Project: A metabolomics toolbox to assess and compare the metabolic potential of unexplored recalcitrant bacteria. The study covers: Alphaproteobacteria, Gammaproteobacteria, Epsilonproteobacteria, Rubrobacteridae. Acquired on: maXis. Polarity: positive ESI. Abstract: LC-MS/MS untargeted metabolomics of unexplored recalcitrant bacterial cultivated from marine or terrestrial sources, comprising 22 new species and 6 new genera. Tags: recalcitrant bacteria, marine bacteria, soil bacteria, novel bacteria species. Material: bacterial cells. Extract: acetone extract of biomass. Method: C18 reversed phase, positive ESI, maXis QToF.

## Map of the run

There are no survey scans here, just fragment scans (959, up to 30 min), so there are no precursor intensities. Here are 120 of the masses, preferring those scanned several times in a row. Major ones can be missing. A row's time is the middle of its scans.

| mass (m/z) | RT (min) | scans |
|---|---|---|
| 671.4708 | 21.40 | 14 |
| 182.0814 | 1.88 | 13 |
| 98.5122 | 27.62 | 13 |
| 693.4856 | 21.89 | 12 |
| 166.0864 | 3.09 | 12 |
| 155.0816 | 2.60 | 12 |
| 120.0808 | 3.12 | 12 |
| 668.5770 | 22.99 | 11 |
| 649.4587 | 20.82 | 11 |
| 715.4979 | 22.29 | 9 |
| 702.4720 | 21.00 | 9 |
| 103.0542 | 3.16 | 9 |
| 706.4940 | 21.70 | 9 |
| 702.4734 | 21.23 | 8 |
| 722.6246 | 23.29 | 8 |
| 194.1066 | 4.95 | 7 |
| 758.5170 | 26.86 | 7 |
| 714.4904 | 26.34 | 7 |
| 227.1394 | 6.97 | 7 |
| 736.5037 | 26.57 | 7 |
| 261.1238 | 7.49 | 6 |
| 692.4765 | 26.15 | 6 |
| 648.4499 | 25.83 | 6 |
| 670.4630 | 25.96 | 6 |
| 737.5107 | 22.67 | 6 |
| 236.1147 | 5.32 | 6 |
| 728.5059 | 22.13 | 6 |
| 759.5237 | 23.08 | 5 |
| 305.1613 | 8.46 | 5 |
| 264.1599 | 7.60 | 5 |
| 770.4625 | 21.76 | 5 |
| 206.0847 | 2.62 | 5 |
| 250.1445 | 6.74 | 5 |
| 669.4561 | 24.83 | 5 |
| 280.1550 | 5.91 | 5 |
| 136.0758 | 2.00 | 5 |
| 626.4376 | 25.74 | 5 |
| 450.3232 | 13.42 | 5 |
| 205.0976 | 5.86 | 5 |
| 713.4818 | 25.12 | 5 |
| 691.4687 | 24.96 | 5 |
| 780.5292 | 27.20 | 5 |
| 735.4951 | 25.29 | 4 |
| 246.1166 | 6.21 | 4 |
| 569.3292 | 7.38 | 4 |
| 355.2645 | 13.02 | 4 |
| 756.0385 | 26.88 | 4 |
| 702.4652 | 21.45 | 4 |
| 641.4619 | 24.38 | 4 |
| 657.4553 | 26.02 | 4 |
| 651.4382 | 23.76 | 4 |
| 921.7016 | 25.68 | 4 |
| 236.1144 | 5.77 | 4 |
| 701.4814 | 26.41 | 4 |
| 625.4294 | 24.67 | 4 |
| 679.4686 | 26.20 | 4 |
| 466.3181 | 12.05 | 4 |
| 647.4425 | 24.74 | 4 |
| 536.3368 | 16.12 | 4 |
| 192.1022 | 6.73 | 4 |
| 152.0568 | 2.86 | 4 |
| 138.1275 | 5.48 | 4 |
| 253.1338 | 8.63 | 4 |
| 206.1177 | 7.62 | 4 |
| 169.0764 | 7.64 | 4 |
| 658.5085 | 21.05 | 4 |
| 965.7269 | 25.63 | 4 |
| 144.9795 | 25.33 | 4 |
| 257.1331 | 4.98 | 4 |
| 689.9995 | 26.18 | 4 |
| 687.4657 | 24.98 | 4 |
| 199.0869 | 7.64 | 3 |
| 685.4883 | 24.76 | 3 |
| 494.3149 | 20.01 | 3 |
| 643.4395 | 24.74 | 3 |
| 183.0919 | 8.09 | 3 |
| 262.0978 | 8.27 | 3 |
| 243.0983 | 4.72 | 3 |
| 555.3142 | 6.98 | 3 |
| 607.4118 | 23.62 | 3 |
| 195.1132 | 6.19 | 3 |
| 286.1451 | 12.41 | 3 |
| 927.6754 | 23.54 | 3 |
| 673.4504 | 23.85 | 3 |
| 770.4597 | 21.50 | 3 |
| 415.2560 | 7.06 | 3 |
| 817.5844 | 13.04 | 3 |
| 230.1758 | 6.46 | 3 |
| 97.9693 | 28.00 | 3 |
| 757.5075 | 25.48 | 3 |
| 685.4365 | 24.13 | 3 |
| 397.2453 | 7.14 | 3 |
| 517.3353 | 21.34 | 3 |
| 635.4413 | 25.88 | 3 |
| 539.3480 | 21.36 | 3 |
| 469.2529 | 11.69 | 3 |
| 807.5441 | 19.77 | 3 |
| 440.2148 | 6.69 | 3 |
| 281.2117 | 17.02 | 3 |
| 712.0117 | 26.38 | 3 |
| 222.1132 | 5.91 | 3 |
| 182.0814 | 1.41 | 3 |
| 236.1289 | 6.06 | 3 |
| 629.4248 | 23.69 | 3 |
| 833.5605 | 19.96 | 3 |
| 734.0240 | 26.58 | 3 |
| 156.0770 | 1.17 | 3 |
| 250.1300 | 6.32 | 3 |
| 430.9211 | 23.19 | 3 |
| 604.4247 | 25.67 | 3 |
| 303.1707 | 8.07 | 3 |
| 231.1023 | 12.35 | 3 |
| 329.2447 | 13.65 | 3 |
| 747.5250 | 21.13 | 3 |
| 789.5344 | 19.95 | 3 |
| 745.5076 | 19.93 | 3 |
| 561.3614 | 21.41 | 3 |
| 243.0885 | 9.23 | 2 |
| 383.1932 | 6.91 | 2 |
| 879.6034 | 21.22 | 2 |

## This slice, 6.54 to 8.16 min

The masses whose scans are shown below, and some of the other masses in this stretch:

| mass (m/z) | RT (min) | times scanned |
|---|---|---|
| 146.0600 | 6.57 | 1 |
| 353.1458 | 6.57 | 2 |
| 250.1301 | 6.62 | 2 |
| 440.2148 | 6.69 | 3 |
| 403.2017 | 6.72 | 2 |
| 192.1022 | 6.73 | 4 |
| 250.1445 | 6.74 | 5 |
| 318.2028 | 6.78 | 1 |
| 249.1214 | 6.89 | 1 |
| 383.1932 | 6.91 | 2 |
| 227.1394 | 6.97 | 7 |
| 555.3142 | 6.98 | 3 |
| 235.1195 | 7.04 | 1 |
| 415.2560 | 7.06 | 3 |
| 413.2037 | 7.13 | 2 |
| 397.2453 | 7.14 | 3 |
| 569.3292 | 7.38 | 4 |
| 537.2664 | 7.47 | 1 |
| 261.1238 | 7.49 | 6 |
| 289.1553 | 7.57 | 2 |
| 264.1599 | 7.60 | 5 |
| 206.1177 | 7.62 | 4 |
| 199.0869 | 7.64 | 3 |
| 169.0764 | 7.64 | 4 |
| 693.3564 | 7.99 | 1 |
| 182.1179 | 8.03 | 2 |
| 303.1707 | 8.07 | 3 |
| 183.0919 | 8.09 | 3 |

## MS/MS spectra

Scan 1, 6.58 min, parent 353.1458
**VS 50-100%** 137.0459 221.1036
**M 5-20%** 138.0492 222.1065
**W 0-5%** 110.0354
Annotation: Assigned product ions: 137.0459 C5H5N4O+, 110.0354 C4H4N3O+. Ion C15H21N4O6+, likely [M+H]+ of C15H20N4O6; structure open.

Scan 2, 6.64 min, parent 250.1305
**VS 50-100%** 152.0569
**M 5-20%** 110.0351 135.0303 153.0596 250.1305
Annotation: Fragments: 152.0569 C5H6N5O+, 135.0303 C5H3N4O+, 110.0351 C4H4N3O+. Ion C11H16N5O2+, likely [M+H]+ of C11H15N5O2; structure open. Class: Imidazopyrimidines.

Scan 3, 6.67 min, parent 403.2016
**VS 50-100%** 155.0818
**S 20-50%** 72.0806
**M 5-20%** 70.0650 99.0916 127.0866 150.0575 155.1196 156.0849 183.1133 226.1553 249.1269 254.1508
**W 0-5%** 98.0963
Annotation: Peaks explained: 254.1508 C12H20N3O3+, 155.0818 C7H11N2O2+, 72.0806 C4H10N+. Ion C17H31N4O5S+, likely [M+H]+ of C17H30N4O5S; structure open. Class: Polypeptides.
Candidates for C17H30N4O5S [M+H]+, with the chance of each:
CSCCC(NC(=O)C(NC(=O)C1CCCN1C(=O)CN)C(C)C)C(=O)O (in silico): 20%
other: 80%

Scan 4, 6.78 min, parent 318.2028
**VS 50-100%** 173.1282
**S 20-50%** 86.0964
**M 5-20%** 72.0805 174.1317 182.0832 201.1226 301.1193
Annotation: Assigned ions: 173.1282 C8H17N2O2+, 86.0964 C5H12N+, 72.0805 C4H10N+. Ion C14H28N3O5+, likely [M+H]+ of C14H27N3O5; structure open. Class: Carboxylic acids and derivatives.
Candidates for C14H27N3O5 [M+H]+, with the chance of each:
Ser-Ile-Val, CCC(C)C(NC(=O)C(N)CO)C(=O)NC(C(=O)O)C(C)C: 35%
Ser-Leu-Val, CC(C)CC(NC(=O)C(N)CO)C(=O)NC(C(=O)O)C(C)C: 11%
other: 54%

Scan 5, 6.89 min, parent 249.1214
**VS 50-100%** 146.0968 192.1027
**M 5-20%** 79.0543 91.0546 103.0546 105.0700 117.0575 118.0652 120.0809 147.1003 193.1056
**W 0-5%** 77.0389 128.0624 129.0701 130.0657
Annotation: Ion C11H18N2NaO3+, likely [M+Na]+ of C11H18N2O3; structure open. Class: Carboxylic acids and derivatives. Another ion of the same compound would help confirm this.

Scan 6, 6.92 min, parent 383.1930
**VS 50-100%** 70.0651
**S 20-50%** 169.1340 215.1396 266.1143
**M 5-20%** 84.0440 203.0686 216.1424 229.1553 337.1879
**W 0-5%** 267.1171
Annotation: Fragment formulas: 266.1143 C12H16N3O4+, 215.1396 C10H19N2O3+, 70.0651 C4H8N+. Ion C17H27N4O6+, likely [M+H]+ of C17H26N4O6; structure open. Class: Polypeptides.
Candidates for C17H26N4O6 [M+H]+, with the chance of each:
CC(C)C(NC(=O)C1CCCN1C(=O)CNC(=O)C1CCC(=O)N1)C(=O)O (in silico): 20%
other: 80%

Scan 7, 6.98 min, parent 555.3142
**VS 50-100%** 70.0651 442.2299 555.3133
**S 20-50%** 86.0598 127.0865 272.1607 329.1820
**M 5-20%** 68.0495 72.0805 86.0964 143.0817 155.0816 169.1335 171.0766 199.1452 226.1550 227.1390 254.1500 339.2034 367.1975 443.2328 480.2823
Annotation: Fragment formulas: 442.2299 C19H32N5O7+, 86.0598 C4H8NO+, 70.0651 C4H8N+. Ion C25H43N6O8+, likely [M+H]+ of C25H42N6O8; structure open. Class: Polypeptides.

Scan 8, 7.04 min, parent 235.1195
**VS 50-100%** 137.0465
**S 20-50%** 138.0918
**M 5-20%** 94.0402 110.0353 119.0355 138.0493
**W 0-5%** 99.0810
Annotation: Peaks explained: 138.0918 C8H12NO+, 137.0465 C5H5N4O+. Ion formula C11H15N4O2+; adduct and structure open. Class: Imidazopyrimidines.

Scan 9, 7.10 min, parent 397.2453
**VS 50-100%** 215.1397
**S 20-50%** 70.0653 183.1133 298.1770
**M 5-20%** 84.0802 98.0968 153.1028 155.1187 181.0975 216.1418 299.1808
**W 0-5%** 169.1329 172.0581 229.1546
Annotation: Assigned product ions: 298.1770 C14H24N3O4+, 215.1397 C10H19N2O3+, 183.1133 C9H15N2O2+. Ion C19H33N4O5+, likely [M+H]+ of C19H32N4O5; structure open.
Candidates for C19H32N4O5 [M+H]+, with the chance of each:
CC=C(NC(=O)C(N)C(C)C)C(=O)N1CCCC1C(=O)NC(C(=O)O)C(C)C (in silico): 15%
other: 85%

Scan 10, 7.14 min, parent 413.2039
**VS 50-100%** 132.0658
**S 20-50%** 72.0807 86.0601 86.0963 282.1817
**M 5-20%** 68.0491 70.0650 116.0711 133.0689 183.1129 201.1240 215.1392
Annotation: Fragments with one fitting formula: 132.0658 C5H10NO3+, 116.0711 C5H10NO2+, 86.0963 C5H12N+, 86.0601 C4H8NO+, 72.0807 C4H10N+. Candidate ion formulas, none certain: C18H29N4O7+ 0.29.

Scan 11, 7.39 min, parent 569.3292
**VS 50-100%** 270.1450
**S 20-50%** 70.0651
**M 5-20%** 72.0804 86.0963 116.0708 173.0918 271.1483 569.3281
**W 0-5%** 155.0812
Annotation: Best ion formula, uncertain: C26H45N6O8+.

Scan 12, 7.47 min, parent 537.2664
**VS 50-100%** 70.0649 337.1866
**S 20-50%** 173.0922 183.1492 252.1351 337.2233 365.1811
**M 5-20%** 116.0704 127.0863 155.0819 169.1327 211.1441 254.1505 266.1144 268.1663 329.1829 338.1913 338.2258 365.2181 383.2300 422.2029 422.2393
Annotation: Fragments with one fitting formula: 173.0922 C7H13N2O3+, 116.0704 C5H10NO2+, 70.0649 C4H8N+.

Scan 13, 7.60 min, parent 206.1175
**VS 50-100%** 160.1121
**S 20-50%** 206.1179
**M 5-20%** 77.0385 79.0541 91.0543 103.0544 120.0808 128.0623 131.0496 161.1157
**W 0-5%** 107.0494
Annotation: Fragment formulas: 160.1121 C11H14N+, 103.0544 C8H7+. Ion formula C12H16NO2+; adduct and structure open. Class: Carboxylic acids and derivatives.

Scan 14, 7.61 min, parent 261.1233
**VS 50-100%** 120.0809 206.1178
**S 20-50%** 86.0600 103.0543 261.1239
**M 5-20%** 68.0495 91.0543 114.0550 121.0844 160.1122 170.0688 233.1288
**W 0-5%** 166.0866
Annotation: Assigned ions: 206.1178 C12H16NO2+, 160.1122 C11H14N+, 120.0809 C8H10N+, 103.0543 C8H7+, 86.0600 C4H8NO+, 68.0495 C4H6N+. [M+H]+ of C14H16N2O3; a weak lead is cyclo(Phe-4-Hyp), O=C1C(Cc2ccccc2)N=C(O)C2CC(O)CN12 or something close to it. Class: Carboxylic acids and derivatives.
Candidates for C14H16N2O3 [M+H]+, with the chance of each:
cyclo(Phe-4-Hyp), O=C1C(Cc2ccccc2)N=C(O)C2CC(O)CN12: 35%
cyclo(-L-Phe-D-6-Hyp), O=C1C(Cc2ccccc2)N=C(O)C2(O)CCCN12: 29%
3S-hydroxylcyclo(S-Pro-S-Phe), O=C1NC(Cc2ccccc2)C(=O)N2C(O)CCC12: 4%
other: 32%

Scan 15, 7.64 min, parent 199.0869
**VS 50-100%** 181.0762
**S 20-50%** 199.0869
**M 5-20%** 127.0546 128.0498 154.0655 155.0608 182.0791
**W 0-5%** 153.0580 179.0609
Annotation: Fragment formulas: 181.0762 C12H9N2+, 155.0608 C10H7N2+, 154.0655 C11H8N+, 127.0546 C10H7+. Ion C12H11N2O+, likely [M+H]+ of C12H10N2O; structure open.
Candidates for C12H10N2O [M+H]+, with the chance of each:
OCc1nccc2c1[nH]c1ccccc12: 19%
9H-pyrido[3,4-b]indol-3-ylmethanol, OCc1cc2c(cn1)[nH]c1ccccc12: 12%
other: 69%

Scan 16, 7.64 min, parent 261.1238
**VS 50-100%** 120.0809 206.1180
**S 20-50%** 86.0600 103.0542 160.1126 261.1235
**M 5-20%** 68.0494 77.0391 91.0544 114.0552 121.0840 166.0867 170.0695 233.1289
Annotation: Assigned product ions: 206.1180 C12H16NO2+, 160.1126 C11H14N+, 120.0809 C8H10N+, 86.0600 C4H8NO+. [M+H]+ of C14H16N2O3; a weak lead is cyclo(Phe-4-Hyp), O=C1C(Cc2ccccc2)N=C(O)C2CC(O)CN12 or something close to it. Class: Carboxylic acids and derivatives.
Candidates for C14H16N2O3 [M+H]+, with the chance of each:
cyclo(Phe-4-Hyp), O=C1C(Cc2ccccc2)N=C(O)C2CC(O)CN12: 35%
cyclo(-L-Phe-D-6-Hyp), O=C1C(Cc2ccccc2)N=C(O)C2(O)CCCN12: 29%
3S-hydroxylcyclo(S-Pro-S-Phe), O=C1NC(Cc2ccccc2)C(=O)N2C(O)CCC12: 4%
other: 32%

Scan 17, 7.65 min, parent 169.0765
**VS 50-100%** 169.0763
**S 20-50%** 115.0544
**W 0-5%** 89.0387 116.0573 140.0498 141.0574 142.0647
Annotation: Fragments: 140.0498 C10H6N+, 115.0544 C9H7+, 89.0387 C7H5+. Level 2: Norharman | C11H8N2 | [M+H]+ | c1ccc2c(c1)[nH]c1cnccc12. Compound class: Organoheterocyclic compounds > Indoles and derivatives.

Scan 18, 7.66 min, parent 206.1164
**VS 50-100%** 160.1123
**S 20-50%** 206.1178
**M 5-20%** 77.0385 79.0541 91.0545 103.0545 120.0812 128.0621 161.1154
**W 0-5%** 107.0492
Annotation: Assigned product ions: 160.1123 C11H14N+, 103.0545 C8H7+. Ion C12H16NO2+, likely [M+H]+ of C12H15NO2; structure open. Class: Carboxylic acids and derivatives.
Candidates for C12H15NO2 [M+H]+, with the chance of each:
3-phenyl-2-(prop-2-enylamino)propanoic acid, C=CCNC(Cc1ccccc1)C(=O)O: 7%
3-phenyl-2-(prop-1-en-2-ylamino)propanoic acid, C=C(C)NC(Cc1ccccc1)C(=O)O: 6%
other: 87%

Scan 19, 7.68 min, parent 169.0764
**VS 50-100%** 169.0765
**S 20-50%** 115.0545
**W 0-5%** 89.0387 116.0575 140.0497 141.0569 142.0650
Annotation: The precursor loses CHN (hydrogen cyanide) to 142.0650. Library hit: Norharman; C11H8N2; [M+H]+; c12ccccc1[nH]c1cnccc12. No standard was run, so an isomer is possible.

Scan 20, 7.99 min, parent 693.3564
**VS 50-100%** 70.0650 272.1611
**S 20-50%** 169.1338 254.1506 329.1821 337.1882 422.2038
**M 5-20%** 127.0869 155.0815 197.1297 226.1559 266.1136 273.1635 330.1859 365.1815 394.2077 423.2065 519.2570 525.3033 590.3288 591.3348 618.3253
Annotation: Mass differences fit C2H5NO2 to 618.3253. Assigned ions: 169.1338 C9H17N2O+, 70.0650 C4H8N+. Ion C31H49N8O10+, likely [M+H]+ of C31H48N8O10; structure open.
Candidates for C31H48N8O10 [M+H]+, with the chance of each:
CC(C)C(NC(=O)C1CCCN1C(=O)CNC(=O)C1CCC(=O)N1)C(=O)NCC(=O)N1CCCC1C(=O)NC(C(=O)NCC(=O)O)C(C)C (in silico): 14%
other: 86%

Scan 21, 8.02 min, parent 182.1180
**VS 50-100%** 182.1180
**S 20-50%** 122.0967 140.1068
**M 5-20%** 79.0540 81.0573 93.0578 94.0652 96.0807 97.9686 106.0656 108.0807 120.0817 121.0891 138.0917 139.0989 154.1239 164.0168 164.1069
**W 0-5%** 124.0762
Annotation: Fragments: 164.1069 C10H14NO+, 140.1068 C8H14NO+, 138.0917 C8H12NO+, 122.0967 C8H12N+, 108.0807 C7H10N+, 94.0652 C6H8N+. Ion C10H16NO2+, likely [M+H]+ of C10H15NO2; structure open.

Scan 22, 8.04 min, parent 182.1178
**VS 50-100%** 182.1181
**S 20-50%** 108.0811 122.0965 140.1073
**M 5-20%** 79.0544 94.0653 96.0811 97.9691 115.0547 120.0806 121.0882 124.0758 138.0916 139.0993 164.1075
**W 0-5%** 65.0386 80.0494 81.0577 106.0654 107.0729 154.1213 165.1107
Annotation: Peaks explained: 164.1075 C10H14NO+, 140.1073 C8H14NO+, 122.0965 C8H12N+, 115.0547 C9H7+, 108.0811 C7H10N+, 94.0653 C6H8N+. Ion C10H16NO2+, likely [M+H]+ of C10H15NO2; structure open.

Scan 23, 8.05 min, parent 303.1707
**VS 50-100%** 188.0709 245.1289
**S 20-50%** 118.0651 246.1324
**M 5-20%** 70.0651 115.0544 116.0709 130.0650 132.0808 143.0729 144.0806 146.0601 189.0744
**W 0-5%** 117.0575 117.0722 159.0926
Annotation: Fragments: 245.1289 C14H17N2O2+, 188.0709 C11H10NO2+, 146.0601 C9H8NO+, 130.0650 C9H8N+, 118.0651 C8H8N+, 116.0709 C5H10NO2+. Ion C17H23N2O3+, likely [M+H]+ of C17H22N2O3; structure open.

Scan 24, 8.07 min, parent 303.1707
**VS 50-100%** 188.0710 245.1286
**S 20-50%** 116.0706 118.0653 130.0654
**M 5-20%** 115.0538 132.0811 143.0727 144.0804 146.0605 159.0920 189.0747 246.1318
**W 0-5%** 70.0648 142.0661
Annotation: Fragment formulas: 245.1286 C14H17N2O2+, 188.0710 C11H10NO2+, 118.0653 C8H8N+. Ion C17H23N2O3+, likely [M+H]+ of C17H22N2O3; structure open. Class: Carboxylic acids and derivatives.

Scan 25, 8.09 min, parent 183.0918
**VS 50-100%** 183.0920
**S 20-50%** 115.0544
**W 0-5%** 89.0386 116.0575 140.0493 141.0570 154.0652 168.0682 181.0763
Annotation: Peaks explained: 154.0652 C11H8N+, 140.0493 C10H6N+, 115.0544 C9H7+, 89.0386 C7H5+. Putatively Harman (C12H10N2, [M+H]+): Cc1nccc2c1[nH]c1ccccc12 No standard was run, so an isomer is possible.

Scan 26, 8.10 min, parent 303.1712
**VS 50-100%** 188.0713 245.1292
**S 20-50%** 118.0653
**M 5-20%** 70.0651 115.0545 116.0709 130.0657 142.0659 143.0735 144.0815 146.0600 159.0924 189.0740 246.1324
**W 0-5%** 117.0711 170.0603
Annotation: Assigned ions: 245.1292 C14H17N2O2+, 188.0713 C11H10NO2+, 118.0653 C8H8N+. Ion C17H23N2O3+, likely [M+H]+ of C17H22N2O3; structure open.

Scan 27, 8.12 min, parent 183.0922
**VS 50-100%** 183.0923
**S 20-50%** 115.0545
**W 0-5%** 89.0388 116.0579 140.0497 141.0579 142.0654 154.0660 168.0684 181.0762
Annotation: [M+H]+ of Harman (C12H10N2); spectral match. Cc1nccc2c1[nH]c1ccccc12

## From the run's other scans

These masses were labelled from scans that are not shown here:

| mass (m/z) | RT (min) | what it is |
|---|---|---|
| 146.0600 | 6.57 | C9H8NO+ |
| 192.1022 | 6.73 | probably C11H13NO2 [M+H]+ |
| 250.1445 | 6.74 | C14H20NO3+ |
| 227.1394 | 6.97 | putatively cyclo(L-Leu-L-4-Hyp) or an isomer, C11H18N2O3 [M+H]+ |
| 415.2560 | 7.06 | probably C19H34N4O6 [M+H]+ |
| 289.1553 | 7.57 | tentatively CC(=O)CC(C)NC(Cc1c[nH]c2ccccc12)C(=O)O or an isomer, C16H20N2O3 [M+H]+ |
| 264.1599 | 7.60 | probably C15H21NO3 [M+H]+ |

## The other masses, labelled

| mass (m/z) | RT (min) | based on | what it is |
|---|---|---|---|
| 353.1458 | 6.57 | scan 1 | probably C15H20N4O6 [M+H]+ |
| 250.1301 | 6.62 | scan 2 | probably C11H15N5O2 [M+H]+ |
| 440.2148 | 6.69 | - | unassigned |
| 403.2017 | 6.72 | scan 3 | probably C17H30N4O5S [M+H]+ |
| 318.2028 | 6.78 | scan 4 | probably C14H27N3O5 [M+H]+ |
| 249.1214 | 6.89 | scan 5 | probably C11H18N2O3 [M+Na]+ |
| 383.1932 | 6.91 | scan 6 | probably C17H26N4O6 [M+H]+ |
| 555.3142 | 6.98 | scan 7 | probably C25H42N6O8 [M+H]+ |
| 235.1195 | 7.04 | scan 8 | C11H15N4O2+ |
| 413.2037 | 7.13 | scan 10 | unassigned |
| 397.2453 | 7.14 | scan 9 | probably C19H32N4O5 [M+H]+ |
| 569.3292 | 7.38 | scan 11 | tentatively C26H45N6O8+ |
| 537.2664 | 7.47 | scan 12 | unassigned |
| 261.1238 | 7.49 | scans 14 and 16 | tentatively cyclo(Phe-4-Hyp) or an isomer, C14H16N2O3 [M+H]+ |
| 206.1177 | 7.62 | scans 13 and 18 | probably C12H15NO2 [M+H]+ |
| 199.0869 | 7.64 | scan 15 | probably C12H10N2O [M+H]+ |
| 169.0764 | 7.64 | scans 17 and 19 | putatively Norharman, C11H8N2 [M+H]+ |
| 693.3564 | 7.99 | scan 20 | probably C31H48N8O10 [M+H]+ |
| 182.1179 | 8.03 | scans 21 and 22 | probably C10H15NO2 [M+H]+ |
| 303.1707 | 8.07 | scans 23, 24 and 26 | probably C17H22N2O3 [M+H]+ |
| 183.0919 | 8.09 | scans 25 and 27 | putatively Harman, C12H10N2 [M+H]+ |